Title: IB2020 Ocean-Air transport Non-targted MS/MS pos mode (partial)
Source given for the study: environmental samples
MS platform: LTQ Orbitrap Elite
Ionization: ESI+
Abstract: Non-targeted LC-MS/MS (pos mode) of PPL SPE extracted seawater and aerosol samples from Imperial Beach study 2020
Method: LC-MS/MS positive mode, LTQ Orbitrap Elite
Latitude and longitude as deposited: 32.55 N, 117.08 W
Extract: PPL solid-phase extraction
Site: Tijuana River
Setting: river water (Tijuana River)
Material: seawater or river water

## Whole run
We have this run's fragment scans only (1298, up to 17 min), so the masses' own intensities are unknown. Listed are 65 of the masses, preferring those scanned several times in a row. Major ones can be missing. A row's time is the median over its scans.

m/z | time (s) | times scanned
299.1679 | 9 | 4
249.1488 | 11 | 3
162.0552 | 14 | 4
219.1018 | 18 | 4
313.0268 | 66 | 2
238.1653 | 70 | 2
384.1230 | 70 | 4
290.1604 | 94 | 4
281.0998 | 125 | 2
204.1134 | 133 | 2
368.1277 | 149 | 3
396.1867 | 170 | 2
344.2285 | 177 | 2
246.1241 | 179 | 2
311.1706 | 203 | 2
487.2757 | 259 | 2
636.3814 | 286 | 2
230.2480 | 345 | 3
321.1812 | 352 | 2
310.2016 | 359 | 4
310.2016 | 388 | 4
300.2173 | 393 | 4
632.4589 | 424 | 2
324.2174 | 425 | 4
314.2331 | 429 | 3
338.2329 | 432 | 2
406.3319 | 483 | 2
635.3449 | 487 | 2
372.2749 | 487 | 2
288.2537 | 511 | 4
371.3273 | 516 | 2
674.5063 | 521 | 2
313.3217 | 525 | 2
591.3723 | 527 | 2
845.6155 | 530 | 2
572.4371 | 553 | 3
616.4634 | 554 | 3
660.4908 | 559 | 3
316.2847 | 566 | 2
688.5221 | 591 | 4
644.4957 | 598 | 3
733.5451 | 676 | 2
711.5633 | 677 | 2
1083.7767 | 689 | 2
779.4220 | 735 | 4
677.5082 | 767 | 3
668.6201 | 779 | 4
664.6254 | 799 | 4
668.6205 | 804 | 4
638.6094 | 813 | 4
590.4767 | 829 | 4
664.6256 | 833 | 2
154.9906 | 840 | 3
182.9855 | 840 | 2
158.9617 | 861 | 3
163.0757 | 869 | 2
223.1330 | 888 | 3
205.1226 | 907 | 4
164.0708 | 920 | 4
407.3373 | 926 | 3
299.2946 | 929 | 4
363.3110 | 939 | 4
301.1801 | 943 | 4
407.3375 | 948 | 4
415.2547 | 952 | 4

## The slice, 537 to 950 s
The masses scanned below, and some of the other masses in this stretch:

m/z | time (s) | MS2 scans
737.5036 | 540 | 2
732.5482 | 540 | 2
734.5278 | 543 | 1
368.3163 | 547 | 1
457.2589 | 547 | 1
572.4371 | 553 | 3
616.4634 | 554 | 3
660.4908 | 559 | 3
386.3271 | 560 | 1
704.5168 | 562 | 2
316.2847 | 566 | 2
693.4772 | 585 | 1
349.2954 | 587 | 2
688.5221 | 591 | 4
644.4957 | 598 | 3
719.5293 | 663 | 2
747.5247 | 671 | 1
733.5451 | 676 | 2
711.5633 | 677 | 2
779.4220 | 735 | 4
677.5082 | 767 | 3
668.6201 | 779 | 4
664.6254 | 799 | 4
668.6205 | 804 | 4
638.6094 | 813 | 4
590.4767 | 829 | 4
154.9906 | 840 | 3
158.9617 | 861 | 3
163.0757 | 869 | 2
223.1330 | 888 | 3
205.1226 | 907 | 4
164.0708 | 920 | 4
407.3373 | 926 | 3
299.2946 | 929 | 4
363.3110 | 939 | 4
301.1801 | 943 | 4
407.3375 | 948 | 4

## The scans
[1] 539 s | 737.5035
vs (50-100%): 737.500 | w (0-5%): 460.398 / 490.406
The ion is C36H74NaO13+. This ion alone may not settle the call.

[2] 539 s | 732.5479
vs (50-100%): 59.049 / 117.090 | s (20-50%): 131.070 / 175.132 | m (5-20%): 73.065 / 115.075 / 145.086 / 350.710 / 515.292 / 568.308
Likely PPG (12), CC(O)COC(C)COC(C)COC(C)COC(C)COC(C)COC(C)COC(C)COC(C)COC(C)COC(C)COC(C)CO (C36H74O13, [M+NH4]+). Likely class: Organooxygen compounds.
Peak assignments: m/z 175.132 C9H19O3+; m/z 145.086 C7H13O3+; m/z 131.070 C6H11O3+; m/z 117.090 C6H13O2+; m/z 115.075 C6H11O2+; m/z 73.065 C4H9O+; m/z 59.049 C3H7O+
Chance of each structure for C36H74O13 [M+NH4]+: PPG (12), CC(O)COC(C)COC(C)COC(C)COC(C)COC(C)COC(C)COC(C)COC(C)COC(C)COC(C)COC(C)CO: 89%; other: 11%

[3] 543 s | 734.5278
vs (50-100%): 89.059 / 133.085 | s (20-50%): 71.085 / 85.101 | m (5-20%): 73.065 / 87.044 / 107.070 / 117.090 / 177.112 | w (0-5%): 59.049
Tentatively CCCCCCCCCOCCOCCOCCOCCOCCOCCOCCOCCOCCOCCOCCOCCOCCO or a related isomer (C35H72O14, [M+NH4]+).
Peak assignments: m/z 177.112 C8H17O4+; m/z 133.085 C6H13O3+; m/z 117.090 C6H13O2+; m/z 107.070 C4H11O3+; m/z 89.059 C4H9O2+; m/z 87.044 C4H7O2+; m/z 85.101 C6H13+; m/z 73.065 C4H9O+; m/z 71.085 C5H11+; m/z 59.049 C3H7O+
Chance of each structure for C35H72O14 [M+NH4]+: CCCCCCCCCOCCOCCOCCOCCOCCOCCOCCOCCOCCOCCOCCOCCOCCO: 40%; other: 60%

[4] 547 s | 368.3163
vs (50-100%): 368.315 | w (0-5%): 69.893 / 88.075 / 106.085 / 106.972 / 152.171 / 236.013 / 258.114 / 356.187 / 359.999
Tentatively the lipid FA 18:2 amide of diethanolamine (C22H41NO3, [M+H]+).

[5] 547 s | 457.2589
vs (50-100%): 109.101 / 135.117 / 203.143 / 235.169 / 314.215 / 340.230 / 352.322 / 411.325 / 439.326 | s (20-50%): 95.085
Ion formula probably C27H37O6+.
Peak assignments: m/z 235.169 C15H23O2+; m/z 203.143 C14H19O+; m/z 135.117 C10H15+; m/z 109.101 C8H13+; m/z 95.085 C7H11+

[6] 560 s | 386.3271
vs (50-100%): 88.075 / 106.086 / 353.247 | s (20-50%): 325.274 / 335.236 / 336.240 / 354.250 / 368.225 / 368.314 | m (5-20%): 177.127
The ion is C22H44NO4+.

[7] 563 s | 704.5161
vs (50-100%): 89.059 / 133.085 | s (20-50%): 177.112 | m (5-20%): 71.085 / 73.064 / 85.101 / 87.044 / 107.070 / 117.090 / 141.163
Tentatively CCCCCCCCCCOCCOCCOCCOCCOCCOCCOCCOCCOCCOCCOCCOCCO or a related isomer (C34H70O13, [M+NH4]+).
Peak assignments: m/z 177.112 C8H17O4+; m/z 141.163 C10H21+; m/z 133.085 C6H13O3+; m/z 117.090 C6H13O2+; m/z 107.070 C4H11O3+; m/z 89.059 C4H9O2+; m/z 87.044 C4H7O2+; m/z 85.101 C6H13+; m/z 73.064 C4H9O+; m/z 71.085 C5H11+

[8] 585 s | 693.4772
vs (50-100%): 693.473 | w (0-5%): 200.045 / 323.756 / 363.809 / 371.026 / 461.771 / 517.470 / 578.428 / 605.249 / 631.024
Ion formula probably C34H70NaO12+. This ion alone may not settle the call.

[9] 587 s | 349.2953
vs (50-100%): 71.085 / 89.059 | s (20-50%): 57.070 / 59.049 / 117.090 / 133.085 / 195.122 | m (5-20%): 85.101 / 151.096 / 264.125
Level 3: related to the [M+H]+ ion of 3,6,9,12-Tetraoxatetracosan-1-ol, CCCCCCCCCCCCOCCOCCOCCOCCO, with -CH2 (-14.0157 Da). Ion C19H41O5+, neutral C19H40O5. The scaffold is a hypothesis.
Peak assignments: m/z 195.122 C8H19O5+; m/z 151.096 C6H15O4+; m/z 117.090 C6H13O2+; m/z 85.101 C6H13+; m/z 71.085 C5H11+; m/z 59.049 C3H7O+; m/z 57.070 C4H9+

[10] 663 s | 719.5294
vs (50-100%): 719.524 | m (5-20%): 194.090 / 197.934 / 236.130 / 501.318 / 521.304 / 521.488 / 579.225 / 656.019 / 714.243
Ion formula probably C37H76NaO11+. This ion alone may not settle the call.

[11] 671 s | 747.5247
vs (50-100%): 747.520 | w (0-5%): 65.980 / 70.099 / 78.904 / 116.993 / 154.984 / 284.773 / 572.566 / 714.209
The ion is C38H76NaO12+. This ion alone may not settle the call.

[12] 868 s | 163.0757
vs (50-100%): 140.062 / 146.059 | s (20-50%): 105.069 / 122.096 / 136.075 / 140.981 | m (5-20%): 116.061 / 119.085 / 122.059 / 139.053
Ion formula probably C10H11O2+. The call may need more than this one scan.

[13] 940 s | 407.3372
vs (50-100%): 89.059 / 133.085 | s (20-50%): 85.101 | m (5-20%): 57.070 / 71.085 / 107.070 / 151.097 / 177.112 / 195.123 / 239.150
Tentative: Laureth-5 (C22H46O6, [M+H]+), CCCCCCCCCCCCOCCOCCOCCOCCOCCO, or a close isomer. Branching and double-bond position are not determined by this spectrum.
Peak assignments: m/z 151.097 C6H15O4+; m/z 85.101 C6H13+; m/z 71.085 C5H11+; m/z 57.070 C4H9+

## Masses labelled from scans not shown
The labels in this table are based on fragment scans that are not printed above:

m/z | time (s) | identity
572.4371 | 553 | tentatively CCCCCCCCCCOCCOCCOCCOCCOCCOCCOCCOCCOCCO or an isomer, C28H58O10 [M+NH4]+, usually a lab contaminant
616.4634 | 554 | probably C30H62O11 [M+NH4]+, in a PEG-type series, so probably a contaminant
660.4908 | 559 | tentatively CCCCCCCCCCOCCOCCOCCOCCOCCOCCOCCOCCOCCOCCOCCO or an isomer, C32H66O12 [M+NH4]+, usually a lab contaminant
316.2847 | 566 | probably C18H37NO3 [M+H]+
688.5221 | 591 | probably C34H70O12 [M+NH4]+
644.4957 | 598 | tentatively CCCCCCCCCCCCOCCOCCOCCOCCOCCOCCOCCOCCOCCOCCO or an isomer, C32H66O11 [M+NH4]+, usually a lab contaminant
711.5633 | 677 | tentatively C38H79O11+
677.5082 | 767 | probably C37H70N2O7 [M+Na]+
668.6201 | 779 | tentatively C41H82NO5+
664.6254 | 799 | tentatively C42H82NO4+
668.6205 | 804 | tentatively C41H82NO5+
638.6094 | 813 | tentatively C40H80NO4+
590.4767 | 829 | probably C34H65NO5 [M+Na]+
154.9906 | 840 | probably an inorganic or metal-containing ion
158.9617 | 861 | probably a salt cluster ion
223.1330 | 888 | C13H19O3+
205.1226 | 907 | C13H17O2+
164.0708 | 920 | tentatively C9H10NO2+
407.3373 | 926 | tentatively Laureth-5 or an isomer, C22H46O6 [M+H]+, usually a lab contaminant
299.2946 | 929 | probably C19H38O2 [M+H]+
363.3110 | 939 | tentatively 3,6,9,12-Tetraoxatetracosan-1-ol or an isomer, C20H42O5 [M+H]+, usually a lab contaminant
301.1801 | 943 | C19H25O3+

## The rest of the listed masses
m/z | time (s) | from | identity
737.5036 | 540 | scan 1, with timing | probably [M+Na]+ of the molecule that gives 732.5482 (likely PPG (12)), usually a lab contaminant
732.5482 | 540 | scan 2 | likely PPG (12), C36H74O13 [M+NH4]+, usually a lab contaminant
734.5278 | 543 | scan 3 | tentatively CCCCCCCCCOCCOCCOCCOCCOCCOCCOCCOCCOCCOCCOCCOCCOCCO or an isomer, C35H72O14 [M+NH4]+, usually a lab contaminant
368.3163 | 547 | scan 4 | tentatively FA 18:2 amide of diethanolamine, C22H41NO3 [M+H]+, usually a lab contaminant
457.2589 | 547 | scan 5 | tentatively C27H37O6+
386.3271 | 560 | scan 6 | probably C22H44NO4+
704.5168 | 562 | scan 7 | tentatively CCCCCCCCCCOCCOCCOCCOCCOCCOCCOCCOCCOCCOCCOCCOCCO or an isomer, C34H70O13 [M+NH4]+, usually a lab contaminant
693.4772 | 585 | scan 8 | tentatively C34H70NaO12+
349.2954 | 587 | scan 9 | probably C19H40O5 [M+H]+
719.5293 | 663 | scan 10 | tentatively C37H76NaO11+
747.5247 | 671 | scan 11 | probably C38H76NaO12+
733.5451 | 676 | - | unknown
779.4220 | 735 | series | likely an ethoxylated polymer, one of a series with steps of C2H4O
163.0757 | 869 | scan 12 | tentatively C10H11O2+
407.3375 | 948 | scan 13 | tentatively Laureth-5 or an isomer, C22H46O6 [M+H]+, usually a lab contaminant

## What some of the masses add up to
- At 540 s, 2 masses probably come from one molecule, likely PPG (12) (C36H74O13), usually a lab contaminant: 732.5482 [M+NH4]+ and 737.5036 [M+Na]+.